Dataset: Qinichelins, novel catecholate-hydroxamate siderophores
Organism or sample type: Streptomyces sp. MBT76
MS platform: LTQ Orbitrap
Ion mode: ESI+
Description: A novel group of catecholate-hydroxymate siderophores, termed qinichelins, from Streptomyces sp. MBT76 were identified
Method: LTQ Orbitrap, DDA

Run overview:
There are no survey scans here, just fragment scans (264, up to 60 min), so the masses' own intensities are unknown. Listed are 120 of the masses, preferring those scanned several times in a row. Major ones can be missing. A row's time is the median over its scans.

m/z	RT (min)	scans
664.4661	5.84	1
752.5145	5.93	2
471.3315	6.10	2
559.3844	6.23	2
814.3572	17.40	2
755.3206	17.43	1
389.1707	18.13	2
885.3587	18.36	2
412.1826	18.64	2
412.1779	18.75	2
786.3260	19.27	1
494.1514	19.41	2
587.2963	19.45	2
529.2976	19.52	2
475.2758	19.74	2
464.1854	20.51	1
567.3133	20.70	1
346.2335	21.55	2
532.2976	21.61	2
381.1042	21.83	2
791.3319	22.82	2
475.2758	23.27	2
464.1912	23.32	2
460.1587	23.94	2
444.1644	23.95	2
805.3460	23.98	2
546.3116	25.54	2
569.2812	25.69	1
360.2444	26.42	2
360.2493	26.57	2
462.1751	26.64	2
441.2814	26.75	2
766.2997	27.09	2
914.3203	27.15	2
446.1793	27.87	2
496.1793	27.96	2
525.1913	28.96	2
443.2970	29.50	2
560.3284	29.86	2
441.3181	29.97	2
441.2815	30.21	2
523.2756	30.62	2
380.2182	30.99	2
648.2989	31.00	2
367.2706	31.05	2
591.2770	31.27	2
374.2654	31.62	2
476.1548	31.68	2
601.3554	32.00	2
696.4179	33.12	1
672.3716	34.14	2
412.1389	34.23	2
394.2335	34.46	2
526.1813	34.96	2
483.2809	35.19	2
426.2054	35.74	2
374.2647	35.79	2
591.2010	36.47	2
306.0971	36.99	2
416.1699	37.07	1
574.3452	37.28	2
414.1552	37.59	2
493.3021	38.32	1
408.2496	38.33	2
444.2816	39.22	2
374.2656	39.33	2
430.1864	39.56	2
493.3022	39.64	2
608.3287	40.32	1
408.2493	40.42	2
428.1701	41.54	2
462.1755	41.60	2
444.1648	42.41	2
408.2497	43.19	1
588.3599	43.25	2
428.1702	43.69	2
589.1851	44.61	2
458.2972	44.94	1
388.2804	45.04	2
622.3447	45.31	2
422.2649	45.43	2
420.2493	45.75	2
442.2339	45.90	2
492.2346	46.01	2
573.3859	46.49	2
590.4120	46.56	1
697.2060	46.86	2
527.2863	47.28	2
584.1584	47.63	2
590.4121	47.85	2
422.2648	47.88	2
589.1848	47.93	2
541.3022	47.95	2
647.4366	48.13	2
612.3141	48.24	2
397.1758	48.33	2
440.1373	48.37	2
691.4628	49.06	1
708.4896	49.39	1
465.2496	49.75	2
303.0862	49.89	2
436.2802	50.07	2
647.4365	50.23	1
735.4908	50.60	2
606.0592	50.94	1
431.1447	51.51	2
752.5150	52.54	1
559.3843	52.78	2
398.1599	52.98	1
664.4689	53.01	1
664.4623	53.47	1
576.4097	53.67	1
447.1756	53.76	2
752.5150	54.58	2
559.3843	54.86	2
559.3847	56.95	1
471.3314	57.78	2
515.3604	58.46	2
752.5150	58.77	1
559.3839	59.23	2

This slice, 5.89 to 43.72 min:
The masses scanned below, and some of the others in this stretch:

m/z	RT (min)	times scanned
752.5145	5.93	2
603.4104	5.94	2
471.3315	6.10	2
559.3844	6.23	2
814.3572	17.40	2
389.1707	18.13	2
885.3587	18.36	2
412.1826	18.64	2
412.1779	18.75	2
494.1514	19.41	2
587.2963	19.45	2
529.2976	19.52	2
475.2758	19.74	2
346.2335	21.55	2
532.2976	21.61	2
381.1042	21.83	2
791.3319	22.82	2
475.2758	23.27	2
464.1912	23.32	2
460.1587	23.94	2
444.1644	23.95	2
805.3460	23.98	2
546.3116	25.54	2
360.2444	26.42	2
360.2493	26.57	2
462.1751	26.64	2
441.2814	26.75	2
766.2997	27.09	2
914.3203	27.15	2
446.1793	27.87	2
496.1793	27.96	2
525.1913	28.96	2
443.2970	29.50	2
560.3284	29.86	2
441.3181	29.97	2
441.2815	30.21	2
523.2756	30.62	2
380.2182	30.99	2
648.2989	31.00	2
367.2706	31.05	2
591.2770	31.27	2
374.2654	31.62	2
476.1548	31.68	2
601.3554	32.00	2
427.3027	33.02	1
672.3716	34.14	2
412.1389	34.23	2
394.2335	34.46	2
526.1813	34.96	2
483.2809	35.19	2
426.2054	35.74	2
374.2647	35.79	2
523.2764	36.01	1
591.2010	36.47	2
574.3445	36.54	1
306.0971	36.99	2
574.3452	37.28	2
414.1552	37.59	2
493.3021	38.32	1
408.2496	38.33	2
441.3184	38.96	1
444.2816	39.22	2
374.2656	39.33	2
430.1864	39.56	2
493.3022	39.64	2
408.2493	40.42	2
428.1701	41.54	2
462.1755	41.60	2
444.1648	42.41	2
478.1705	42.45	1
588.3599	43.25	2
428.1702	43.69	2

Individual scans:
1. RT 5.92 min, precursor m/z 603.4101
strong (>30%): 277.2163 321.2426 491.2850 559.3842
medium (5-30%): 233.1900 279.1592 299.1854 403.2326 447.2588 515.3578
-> Ion formula probably C32H59O10+.
Peak assignments: 233.1900 C16H25O+; 277.2163 C18H29O2+; 279.1592 C16H23O4+; 299.1854 C16H27O5+; 321.2426 C20H33O3+; 403.2326 C20H35O8+; 447.2588 C22H39O9+ (C10H20O lost); 491.2850 C24H43O10+ (C8H16 lost); 515.3578 C28H51O8+ (C4H8O2 lost); 559.3842 C30H55O9+ (C2H4O lost)

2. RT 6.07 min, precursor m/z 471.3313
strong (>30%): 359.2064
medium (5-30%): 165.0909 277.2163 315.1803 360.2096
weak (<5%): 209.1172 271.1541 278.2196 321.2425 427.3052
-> Tentatively CC(C)(C)CC(C)(C)c1ccc(OCCOCCOCCOCCOCCOCCO)cc1 or a related isomer (C26H46O7, [M+H]+).
Ranked candidates for C26H46O7 [M+H]+: 0.35 CC(C)(C)CC(C)(C)c1ccc(OCCOCCOCCOCCOCCOCCO)cc1; 0.65 none of these
Peak assignments: 165.0909 C10H13O2+; 209.1172 C12H17O3+; 271.1541 C14H23O5+; 277.2163 C18H29O2+ (C8H18O5 lost); 315.1803 C16H27O6+ (C10H20O lost); 321.2425 C20H33O3+ (C6H14O4 lost); 359.2064 C18H31O7+ (C8H16 lost)

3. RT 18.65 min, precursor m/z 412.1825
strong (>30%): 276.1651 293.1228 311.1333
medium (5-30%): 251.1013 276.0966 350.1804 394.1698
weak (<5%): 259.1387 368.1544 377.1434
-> C17H26N5O7+; most likely C17H25N5O7 as [M+H]+. No structure assigned. Likely class: Carboxylic acids and derivatives.
Ranked candidates for C17H25N5O7 [M+H]+: 0.47 Benarthin, CC(O)C(NC(=O)C(CCCNC(=N)N)NC(=O)c1cccc(O)c1O)C(=O)O; 0.53 none of these
Peak assignments: 259.1387 C10H19N4O4+ (C7H7NO3 lost); 276.1651 C10H22N5O4+ (C7H4O3 lost); 293.1228 C13H17N4O4+ (C4H9NO3 lost); 311.1333 C13H19N4O5+ (C4H7NO2 lost); 350.1804 C16H24N5O4+ (CH2O3 lost); 377.1434 C17H21N4O6+ (H2O + NH3 lost); 394.1698 C17H24N5O6+ (H2O lost)

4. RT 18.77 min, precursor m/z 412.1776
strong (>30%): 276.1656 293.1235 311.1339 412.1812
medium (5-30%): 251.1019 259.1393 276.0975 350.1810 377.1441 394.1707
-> C17H26N5O7+; most likely C17H25N5O7 as [M+H]+. No structure assigned. Likely class: Carboxylic acids and derivatives.
Ranked candidates for C17H25N5O7 [M+H]+: 0.47 Benarthin, CC(O)C(NC(=O)C(CCCNC(=N)N)NC(=O)c1cccc(O)c1O)C(=O)O; 0.53 none of these
Peak assignments: 251.1019 C12H15N2O4+ (C5H11N3O3 lost); 259.1393 C10H19N4O4+ (C7H7NO3 lost); 276.0975 C13H14N3O4+ (C4H12N2O3 lost); 276.1656 C10H22N5O4+ (C7H4O3 lost); 293.1235 C13H17N4O4+ (C4H9NO3 lost); 311.1339 C13H19N4O5+ (C4H7NO2 lost); 350.1810 C16H24N5O4+ (CH2O3 lost); 377.1441 C17H21N4O6+ (H2O + NH3 lost); 394.1707 C17H24N5O6+ (H2O lost); 412.1812 precursor

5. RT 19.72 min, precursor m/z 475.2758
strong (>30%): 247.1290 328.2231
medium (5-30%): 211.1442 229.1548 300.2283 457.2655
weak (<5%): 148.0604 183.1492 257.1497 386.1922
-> C21H39N4O8+; most likely C21H38N4O8 as [M+H]+. No structure assigned.
Peak assignments: 211.1442 C11H19N2O2+; 229.1548 C11H21N2O3+; 247.1290 C10H19N2O5+; 300.2283 C15H30N3O3+ (C6H9NO5 lost); 328.2231 C16H30N3O4+ (C5H9NO4 lost); 457.2655 C21H37N4O7+ (H2O lost)

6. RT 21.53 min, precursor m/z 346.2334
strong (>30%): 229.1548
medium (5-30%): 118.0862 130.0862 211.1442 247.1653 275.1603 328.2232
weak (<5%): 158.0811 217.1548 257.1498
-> C16H32N3O5+; most likely C16H31N3O5 as [M+H]+. No structure assigned.
Peak assignments: 118.0862 C5H12NO2+; 130.0862 C6H12NO2+; 158.0811 C7H12NO3+ (C9H20N2O2 lost); 211.1442 C11H19N2O2+ (C5H13NO3 lost); 229.1548 C11H21N2O3+ (C5H11NO2 lost); 247.1653 C11H23N2O4+ (C5H9NO lost); 275.1603 C12H23N2O5+ (C4H9N lost); 328.2232 C16H30N3O4+ (H2O lost)

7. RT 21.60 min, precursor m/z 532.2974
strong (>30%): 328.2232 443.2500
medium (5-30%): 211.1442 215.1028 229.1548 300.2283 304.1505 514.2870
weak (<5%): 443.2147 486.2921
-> C23H42N5O9+; most likely C23H41N5O9 as [M+H]+. No structure assigned.
Peak assignments: 211.1442 C11H19N2O2+; 215.1028 C9H15N2O4+; 229.1548 C11H21N2O3+; 300.2283 C15H30N3O3+; 304.1505 C12H22N3O6+; 328.2232 C16H30N3O4+; 443.2500 C20H35N4O7+ (C3H7NO2 lost); 514.2870 C23H40N5O8+ (H2O lost)

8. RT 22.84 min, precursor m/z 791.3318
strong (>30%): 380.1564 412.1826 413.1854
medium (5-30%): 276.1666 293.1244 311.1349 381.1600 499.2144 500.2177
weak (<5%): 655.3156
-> C33H47N10O13+; most likely C33H46N10O13 as [M+H]+. No structure assigned.

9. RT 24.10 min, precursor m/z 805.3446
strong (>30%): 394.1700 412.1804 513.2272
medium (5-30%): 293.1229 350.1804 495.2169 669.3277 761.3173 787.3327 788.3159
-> Tentatively Dibenarthin, CC(O)C(NC(=O)C(CCCNC(=N)N)NC(=O)c1cccc(O)c1O)C(=O)OC(C)C(NC(=O)C(CCCNC(=N)N)NC(=O)c1cccc(O)c1O)C(=O)O or a related isomer (C34H48N10O13, [M+H]+). Likely class: Carboxylic acids and derivatives.
Ranked candidates for C34H48N10O13 [M+H]+: 0.37 Dibenarthin, CC(O)C(NC(=O)C(CCCNC(=N)N)NC(=O)c1cccc(O)c1O)C(=O)OC(C)C(NC(=O)C(CCCNC(=N)N)NC(=O)c1cccc(O)c1O)C(=O)O; 0.63 none of these
Peak assignments: 787.3327 C34H47N10O12+ (H2O lost); 788.3159 C34H46N9O13+ (NH3 lost)

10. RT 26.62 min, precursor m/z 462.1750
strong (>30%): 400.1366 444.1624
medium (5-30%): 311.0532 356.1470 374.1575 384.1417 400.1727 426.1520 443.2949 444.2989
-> Ion formula probably C21H29NNaO9+.
Peak assignments: 400.1727 C20H27NNaO6+ (CH2O3 lost); 444.1624 C21H27NNaO8+ (H2O lost)

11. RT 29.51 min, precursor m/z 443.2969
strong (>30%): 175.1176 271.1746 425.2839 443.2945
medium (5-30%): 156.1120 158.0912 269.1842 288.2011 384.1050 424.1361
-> C20H39N6O5+; most likely C20H38N6O5 as [M+H]+. No structure assigned.
Peak assignments: 175.1176 C6H15N4O2+; 288.2011 C12H26N5O3+ (C8H13NO2 lost); 425.2839 C20H37N6O4+ (H2O lost); 443.2945 precursor

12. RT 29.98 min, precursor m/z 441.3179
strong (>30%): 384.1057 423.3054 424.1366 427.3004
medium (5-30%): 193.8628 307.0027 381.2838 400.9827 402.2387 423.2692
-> Tentatively Leupeptin Pr-LL, CCC(=O)NC(CC(C)C)C(=O)NC(CC(C)C)C(=O)NC(C=O)CCCNC(=N)N or a related isomer (C21H40N6O4, [M+H]+). Much of the strong signal is not assigned to this ion.

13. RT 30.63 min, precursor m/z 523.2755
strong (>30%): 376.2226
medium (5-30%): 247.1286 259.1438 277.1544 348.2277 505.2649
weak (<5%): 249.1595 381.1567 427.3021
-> C25H39N4O8+; most likely C25H38N4O8 as [M+H]+. No structure assigned.
Peak assignments: 247.1286 C10H19N2O5+; 259.1438 C15H19N2O2+; 277.1544 C15H21N2O3+; 348.2277 C19H30N3O3+ (C6H9NO5 lost); 376.2226 C20H30N3O4+ (C5H9NO4 lost); 505.2649 C25H37N4O7+ (H2O lost)

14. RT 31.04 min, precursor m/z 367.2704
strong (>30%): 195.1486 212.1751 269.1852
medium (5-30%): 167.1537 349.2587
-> C19H35N4O3+; most likely C19H34N4O3 as [M+H]+. No structure assigned.
Peak assignments: 167.1537 C10H19N2+; 195.1486 C11H19N2O+ (C8H16N2O2 lost); 212.1751 C11H22N3O+ (C8H13NO2 lost); 269.1852 C14H25N2O3+ (C5H10N2 lost); 349.2587 C19H33N4O2+ (H2O lost)

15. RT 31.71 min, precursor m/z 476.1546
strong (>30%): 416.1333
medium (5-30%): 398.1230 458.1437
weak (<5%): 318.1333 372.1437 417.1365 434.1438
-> Ion formula probably C23H26NO10+.
Peak assignments: 398.1230 C21H20NO7+ (C2H6O3 lost); 416.1333 C21H22NO8+ (C2H4O2 lost); 458.1437 C23H24NO9+ (H2O lost)

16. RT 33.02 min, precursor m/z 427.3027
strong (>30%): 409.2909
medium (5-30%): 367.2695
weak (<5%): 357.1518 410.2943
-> Likely leupeptin, CC(=O)NC(CC(C)C)C(=O)NC(CC(C)C)C(=O)NC(C=O)CCCNC(=N)N or a close isomer (C20H38N6O4, [M+H]+).
Peak assignments: 367.2695 C19H35N4O3+ (CH4N2O lost); 409.2909 C20H37N6O3+ (H2O lost)

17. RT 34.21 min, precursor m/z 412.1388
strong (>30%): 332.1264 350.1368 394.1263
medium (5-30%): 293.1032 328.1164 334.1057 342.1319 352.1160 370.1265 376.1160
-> C22H22NO7+; most likely C22H21NO7 as [M+H]+. No structure assigned.
Peak assignments: 293.1032 C15H17O6+ (C7H5NO lost); 328.1164 C18H18NO5+ (C4H4O2 lost); 332.1264 C21H18NO3+ (CH4O4 lost); 334.1057 C20H16NO4+ (C2H6O3 lost); 342.1319 C19H20NO5+ (C3H2O2 lost); 350.1368 C21H20NO4+ (CH2O3 lost); 352.1160 C20H18NO5+ (C2H4O2 lost); 370.1265 C20H20NO6+ (C2H2O lost); 376.1160 C22H18NO5+ (2 H2O lost); 394.1263 C22H20NO6+ (H2O lost)

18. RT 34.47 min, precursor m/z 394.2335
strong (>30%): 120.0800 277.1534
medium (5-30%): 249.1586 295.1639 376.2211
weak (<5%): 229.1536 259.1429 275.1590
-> Tentatively Valistatin, CC(C)C(NC(=O)C(NC(=O)C(O)C(N)Cc1ccccc1)C(C)C)C(=O)O or a related isomer (C20H31N3O5, [M+H]+).
Ranked candidates for C20H31N3O5 [M+H]+: 0.34 Valistatin, CC(C)C(NC(=O)C(NC(=O)C(O)C(N)Cc1ccccc1)C(C)C)C(=O)O; 0.66 none of these
Peak assignments: 120.0800 C8H10N+; 249.1586 C14H21N2O2+ (C6H11NO3 lost); 277.1534 C15H21N2O3+ (C5H11NO2 lost); 295.1639 C15H23N2O4+ (C5H9NO lost); 376.2211 C20H30N3O4+ (H2O lost)

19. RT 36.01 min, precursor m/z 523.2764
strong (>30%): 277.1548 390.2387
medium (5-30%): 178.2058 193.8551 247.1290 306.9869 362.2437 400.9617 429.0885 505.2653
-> Ion formula probably C25H39N4O8+.
Peak assignments: 247.1290 C10H19N2O5+; 277.1548 C15H21N2O3+; 362.2437 C20H32N3O3+ (C5H7NO5 lost); 390.2387 C21H32N3O4+ (C4H7NO4 lost); 505.2653 C25H37N4O7+ (H2O lost)

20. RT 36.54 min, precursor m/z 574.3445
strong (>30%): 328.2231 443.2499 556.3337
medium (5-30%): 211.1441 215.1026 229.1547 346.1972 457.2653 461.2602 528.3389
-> Ion formula probably C26H48N5O9+.
Peak assignments: 211.1441 C11H19N2O2+; 215.1026 C9H15N2O4+; 229.1547 C11H21N2O3+; 328.2231 C16H30N3O4+; 346.1972 C15H28N3O6+; 457.2653 C21H37N4O7+ (C5H11NO2 lost); 528.3389 C25H46N5O7+ (CH2O2 lost); 556.3337 C26H46N5O8+ (H2O lost)

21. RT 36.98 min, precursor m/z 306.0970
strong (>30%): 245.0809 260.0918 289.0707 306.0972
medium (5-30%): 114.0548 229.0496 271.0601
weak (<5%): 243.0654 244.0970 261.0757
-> Ion formula probably C15H16NO6+.
Peak assignments: 114.0548 C5H8NO2+ (C10H8O4 lost); 229.0496 C13H9O4+ (C2H7NO2 lost); 243.0654 C14H11O4+ (CH5NO2 lost); 244.0970 C14H14NO3+ (CH2O3 lost); 245.0809 C14H13O4+ (CH3NO2 lost); 260.0918 C14H14NO4+ (CH2O2 lost); 261.0757 C14H13O5+ (CH3NO lost); 271.0601 C15H11O5+ (H2O + NH3 lost); 289.0707 C15H13O6+ (NH3 lost); 306.0972 precursor

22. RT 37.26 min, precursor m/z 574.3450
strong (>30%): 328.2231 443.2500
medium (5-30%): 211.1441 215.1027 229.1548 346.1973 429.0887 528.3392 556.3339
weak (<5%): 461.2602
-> Ion formula probably C26H48N5O9+.
Peak assignments: 211.1441 C11H19N2O2+; 215.1027 C9H15N2O4+; 229.1548 C11H21N2O3+; 328.2231 C16H30N3O4+; 346.1973 C15H28N3O6+; 528.3392 C25H46N5O7+ (CH2O2 lost); 556.3339 C26H46N5O8+ (H2O lost)

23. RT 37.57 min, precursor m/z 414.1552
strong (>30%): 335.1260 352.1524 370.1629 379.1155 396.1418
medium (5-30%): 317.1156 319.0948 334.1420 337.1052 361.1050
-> C22H24NO7+; most likely C22H23NO7 as [M+H]+. No structure assigned.
Peak assignments: 317.1156 C21H17O3+; 319.0948 C20H15O4+; 334.1420 C21H20NO3+ (CH4O4 lost); 335.1260 C21H19O4+ (CH5NO3 lost); 337.1052 C20H17O5+ (C2H7NO2 lost); 352.1524 C21H22NO4+ (CH2O3 lost); 361.1050 C22H17O5+ (2 H2O + NH3 lost); 370.1629 C21H24NO5+ (CO2 lost); 379.1155 C22H19O6+ (H2O + NH3 lost); 396.1418 C22H22NO6+ (H2O lost)

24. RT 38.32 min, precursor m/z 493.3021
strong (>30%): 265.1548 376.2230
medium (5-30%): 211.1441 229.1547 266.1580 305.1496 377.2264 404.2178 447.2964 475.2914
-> Ion formula probably C25H41N4O6+.
Peak assignments: 211.1441 C11H19N2O2+; 229.1547 C11H21N2O3+; 265.1548 C14H21N2O3+; 305.1496 C16H21N2O4+ (C9H20N2O2 lost); 376.2230 C20H30N3O4+ (C5H11NO2 lost); 404.2178 C21H30N3O5+ (C4H11NO lost); 447.2964 C24H39N4O4+ (CH2O2 lost); 475.2914 C25H39N4O5+ (H2O lost)

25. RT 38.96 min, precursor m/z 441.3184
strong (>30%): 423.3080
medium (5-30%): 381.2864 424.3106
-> Tentatively Leupeptin Pr-LL, CCC(=O)NC(CC(C)C)C(=O)NC(CC(C)C)C(=O)NC(C=O)CCCNC(=N)N or a related isomer (C21H40N6O4, [M+H]+). Likely class: Carboxylic acids and derivatives.
Peak assignments: 381.2864 C20H37N4O3+ (CH4N2O lost); 423.3080 C21H39N6O3+ (H2O lost)

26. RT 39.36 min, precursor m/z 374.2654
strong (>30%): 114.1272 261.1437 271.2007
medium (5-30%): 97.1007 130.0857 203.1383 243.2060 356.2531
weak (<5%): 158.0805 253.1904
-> C18H36N3O5+; most likely C18H35N3O5 as [M+H]+. No structure assigned.
Peak assignments: 97.1007 C7H13+; 114.1272 C7H16N+; 130.0857 C6H12NO2+; 158.0805 C7H12NO3+; 203.1383 C9H19N2O3+ (C9H17NO2 lost); 243.2060 C13H27N2O2+ (C5H9NO3 lost); 253.1904 C14H25N2O2+ (C4H11NO3 lost); 261.1437 C11H21N2O5+ (C7H15N lost); 271.2007 C14H27N2O3+ (C4H9NO2 lost); 356.2531 C18H34N3O4+ (H2O lost)

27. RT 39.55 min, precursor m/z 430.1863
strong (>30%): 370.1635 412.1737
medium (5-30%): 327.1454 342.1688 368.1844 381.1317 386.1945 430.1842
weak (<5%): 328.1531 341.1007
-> Ion formula probably C23H28NO7+.
Peak assignments: 327.1454 C16H23O7+ (C7H5N lost); 342.1688 C20H24NO4+ (C3H4O3 lost); 368.1844 C22H26NO4+ (CH2O3 lost); 370.1635 C21H24NO5+ (C2H4O2 lost); 381.1317 C22H21O6+; 386.1945 C22H28NO5+ (CO2 lost); 412.1737 C23H26NO6+ (H2O lost); 430.1842 precursor

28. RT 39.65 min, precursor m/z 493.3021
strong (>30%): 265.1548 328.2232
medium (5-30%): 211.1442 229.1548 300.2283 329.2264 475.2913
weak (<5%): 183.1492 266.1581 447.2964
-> C25H41N4O6+; most likely C25H40N4O6 as [M+H]+. No structure assigned.
Peak assignments: 211.1442 C11H19N2O2+; 229.1548 C11H21N2O3+; 265.1548 C14H21N2O3+; 300.2283 C15H30N3O3+ (C10H11NO3 lost); 328.2232 C16H30N3O4+ (C9H11NO2 lost); 447.2964 C24H39N4O4+ (CH2O2 lost); 475.2913 C25H39N4O5+ (H2O lost)

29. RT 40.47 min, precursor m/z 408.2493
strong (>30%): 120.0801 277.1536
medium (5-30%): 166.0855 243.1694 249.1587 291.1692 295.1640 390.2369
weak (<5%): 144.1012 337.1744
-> C21H34N3O5+; most likely C21H33N3O5 as [M+H]+. No structure assigned.
Peak assignments: 120.0801 C8H10N+; 144.1012 C7H14NO2+; 166.0855 C9H12NO2+; 243.1694 C12H23N2O3+ (C9H11NO2 lost); 249.1587 C14H21N2O2+ (C7H13NO3 lost); 277.1536 C15H21N2O3+ (C6H13NO2 lost); 291.1692 C16H23N2O3+ (C5H11NO2 lost); 295.1640 C15H23N2O4+ (C6H11NO lost); 337.1744 C17H25N2O5+ (C4H9N lost); 390.2369 C21H32N3O4+ (H2O lost)

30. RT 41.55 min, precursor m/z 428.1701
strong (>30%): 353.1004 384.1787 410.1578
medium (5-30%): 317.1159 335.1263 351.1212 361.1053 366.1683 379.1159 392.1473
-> C23H26NO7+; most likely C23H25NO7 as [M+H]+. No structure assigned.
Peak assignments: 317.1159 C21H17O3+; 335.1263 C21H19O4+ (C2H7NO3 lost); 351.1212 C21H19O5+ (C2H7NO2 lost); 353.1004 C20H17O6+ (C3H9NO lost); 361.1053 C22H17O5+; 366.1683 C22H24NO4+ (CH2O3 lost); 379.1159 C22H19O6+; 384.1787 C22H26NO5+ (CO2 lost); 392.1473 C23H22NO5+ (2 H2O lost); 410.1578 C23H24NO6+ (H2O lost)

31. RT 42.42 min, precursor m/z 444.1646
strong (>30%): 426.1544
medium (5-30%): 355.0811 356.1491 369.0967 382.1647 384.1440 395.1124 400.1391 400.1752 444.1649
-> C23H26NO8+; most likely C23H25NO8 as [M+H]+. No structure assigned.
Peak assignments: 355.0811 C19H15O7+ (C4H11NO lost); 356.1491 C20H22NO5+ (C3H4O3 lost); 369.0967 C20H17O7+ (C3H9NO lost); 382.1647 C22H24NO5+ (CH2O3 lost); 384.1440 C21H22NO6+ (C2H4O2 lost); 395.1124 C22H19O7+; 400.1391 C21H22NO7+ (C2H4O lost); 400.1752 C22H26NO6+ (CO2 lost); 426.1544 C23H24NO7+ (H2O lost); 444.1649 precursor

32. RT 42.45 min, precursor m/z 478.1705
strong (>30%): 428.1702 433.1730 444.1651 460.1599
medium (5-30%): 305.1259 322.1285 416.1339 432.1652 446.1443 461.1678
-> Ion formula probably C23H28NO10+.
Peak assignments: 322.1285 C16H20NO6+ (C7H8O4 lost); 416.1339 C21H22NO8+ (C2H6O2 lost); 432.1652 C22H26NO8+ (CH2O2 lost); 446.1443 C22H24NO9+ (CH4O lost); 460.1599 C23H26NO9+ (H2O lost)

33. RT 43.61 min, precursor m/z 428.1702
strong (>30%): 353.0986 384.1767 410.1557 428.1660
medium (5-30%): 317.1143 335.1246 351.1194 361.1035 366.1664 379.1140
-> C23H26NO7+; most likely C23H25NO7 as [M+H]+. No structure assigned.
Peak assignments: 317.1143 C21H17O3+; 335.1246 C21H19O4+ (C2H7NO3 lost); 351.1194 C21H19O5+ (C2H7NO2 lost); 353.0986 C20H17O6+ (C3H9NO lost); 361.1035 C22H17O5+; 379.1140 C22H19O6+; 384.1767 C22H26NO5+ (CO2 lost); 428.1660 precursor

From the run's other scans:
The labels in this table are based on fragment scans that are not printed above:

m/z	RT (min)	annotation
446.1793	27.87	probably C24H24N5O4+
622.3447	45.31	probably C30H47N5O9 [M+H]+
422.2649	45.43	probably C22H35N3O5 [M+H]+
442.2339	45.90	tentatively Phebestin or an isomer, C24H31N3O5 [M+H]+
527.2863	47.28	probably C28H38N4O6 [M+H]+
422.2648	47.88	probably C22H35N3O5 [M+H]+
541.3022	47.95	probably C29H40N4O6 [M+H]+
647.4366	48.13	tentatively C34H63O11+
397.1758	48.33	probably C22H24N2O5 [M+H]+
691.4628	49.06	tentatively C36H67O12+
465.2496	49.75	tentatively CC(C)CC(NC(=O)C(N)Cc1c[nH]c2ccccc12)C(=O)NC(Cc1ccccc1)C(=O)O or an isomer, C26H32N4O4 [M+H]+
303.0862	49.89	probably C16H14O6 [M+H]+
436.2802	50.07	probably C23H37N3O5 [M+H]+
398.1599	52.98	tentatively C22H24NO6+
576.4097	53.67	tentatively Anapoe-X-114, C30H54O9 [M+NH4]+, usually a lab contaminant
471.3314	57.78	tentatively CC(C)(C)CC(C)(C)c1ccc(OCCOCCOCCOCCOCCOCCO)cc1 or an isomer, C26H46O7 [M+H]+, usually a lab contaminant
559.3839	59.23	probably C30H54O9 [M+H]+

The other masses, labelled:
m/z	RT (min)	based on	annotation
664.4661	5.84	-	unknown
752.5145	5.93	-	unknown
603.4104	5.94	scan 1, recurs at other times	tentatively C32H59O10+ (perhaps background, or a peak's tail)
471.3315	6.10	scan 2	tentatively CC(C)(C)CC(C)(C)c1ccc(OCCOCCOCCOCCOCCOCCO)cc1 or an isomer, C26H46O7 [M+H]+, usually a lab contaminant
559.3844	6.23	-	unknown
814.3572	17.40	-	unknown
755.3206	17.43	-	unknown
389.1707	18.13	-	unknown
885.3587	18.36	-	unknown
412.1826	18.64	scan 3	probably C17H25N5O7 [M+H]+
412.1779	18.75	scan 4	probably C17H25N5O7 [M+H]+
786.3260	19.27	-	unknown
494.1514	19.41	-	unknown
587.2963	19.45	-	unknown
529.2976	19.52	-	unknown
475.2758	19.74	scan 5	probably C21H38N4O8 [M+H]+
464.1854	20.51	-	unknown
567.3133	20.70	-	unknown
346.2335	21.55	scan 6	probably C16H31N3O5 [M+H]+
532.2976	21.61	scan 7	probably C23H41N5O9 [M+H]+
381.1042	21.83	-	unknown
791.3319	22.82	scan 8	probably C33H46N10O13 [M+H]+
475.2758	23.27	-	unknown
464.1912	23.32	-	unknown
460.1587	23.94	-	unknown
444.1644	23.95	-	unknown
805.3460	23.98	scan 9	tentatively Dibenarthin or an isomer, C34H48N10O13 [M+H]+
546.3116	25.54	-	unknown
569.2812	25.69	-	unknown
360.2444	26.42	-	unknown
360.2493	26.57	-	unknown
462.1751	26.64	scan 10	tentatively C21H29NNaO9+
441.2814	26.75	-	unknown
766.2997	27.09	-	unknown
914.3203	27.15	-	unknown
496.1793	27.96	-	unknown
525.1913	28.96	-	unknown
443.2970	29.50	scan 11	probably C20H38N6O5 [M+H]+
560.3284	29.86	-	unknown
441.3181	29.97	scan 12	tentatively Leupeptin Pr-LL or an isomer, C21H40N6O4 [M+H]+ (the spectrum may be mixed), usually a lab contaminant
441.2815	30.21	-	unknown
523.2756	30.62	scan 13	probably C25H38N4O8 [M+H]+
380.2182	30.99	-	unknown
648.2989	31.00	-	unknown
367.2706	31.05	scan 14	probably C19H34N4O3 [M+H]+
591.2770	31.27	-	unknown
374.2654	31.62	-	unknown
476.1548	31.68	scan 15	tentatively C23H26NO10+
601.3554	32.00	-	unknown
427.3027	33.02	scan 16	likely leupeptin or an isomer, C20H38N6O4 [M+H]+
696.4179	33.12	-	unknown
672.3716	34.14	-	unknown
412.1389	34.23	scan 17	probably C22H21NO7 [M+H]+
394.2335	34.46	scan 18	tentatively Valistatin or an isomer, C20H31N3O5 [M+H]+
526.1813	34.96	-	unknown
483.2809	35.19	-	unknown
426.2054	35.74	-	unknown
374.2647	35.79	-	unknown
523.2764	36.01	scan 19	tentatively C25H39N4O8+
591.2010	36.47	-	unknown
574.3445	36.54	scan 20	tentatively C26H48N5O9+
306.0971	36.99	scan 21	tentatively C15H16NO6+
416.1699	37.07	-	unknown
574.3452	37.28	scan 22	tentatively C26H48N5O9+
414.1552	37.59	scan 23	probably C22H23NO7 [M+H]+
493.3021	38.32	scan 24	tentatively C25H41N4O6+
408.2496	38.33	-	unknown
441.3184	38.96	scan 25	tentatively Leupeptin Pr-LL or an isomer, C21H40N6O4 [M+H]+, usually a lab contaminant
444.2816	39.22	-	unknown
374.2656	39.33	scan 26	probably C18H35N3O5 [M+H]+
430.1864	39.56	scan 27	tentatively C23H28NO7+
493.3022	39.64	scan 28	probably C25H40N4O6 [M+H]+
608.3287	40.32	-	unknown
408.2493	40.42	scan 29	probably C21H33N3O5 [M+H]+
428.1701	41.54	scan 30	probably C23H25NO7 [M+H]+
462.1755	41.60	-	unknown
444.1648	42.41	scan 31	probably C23H25NO8 [M+H]+
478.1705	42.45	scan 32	tentatively C23H28NO10+
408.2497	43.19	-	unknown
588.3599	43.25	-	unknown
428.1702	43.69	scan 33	probably C23H25NO7 [M+H]+
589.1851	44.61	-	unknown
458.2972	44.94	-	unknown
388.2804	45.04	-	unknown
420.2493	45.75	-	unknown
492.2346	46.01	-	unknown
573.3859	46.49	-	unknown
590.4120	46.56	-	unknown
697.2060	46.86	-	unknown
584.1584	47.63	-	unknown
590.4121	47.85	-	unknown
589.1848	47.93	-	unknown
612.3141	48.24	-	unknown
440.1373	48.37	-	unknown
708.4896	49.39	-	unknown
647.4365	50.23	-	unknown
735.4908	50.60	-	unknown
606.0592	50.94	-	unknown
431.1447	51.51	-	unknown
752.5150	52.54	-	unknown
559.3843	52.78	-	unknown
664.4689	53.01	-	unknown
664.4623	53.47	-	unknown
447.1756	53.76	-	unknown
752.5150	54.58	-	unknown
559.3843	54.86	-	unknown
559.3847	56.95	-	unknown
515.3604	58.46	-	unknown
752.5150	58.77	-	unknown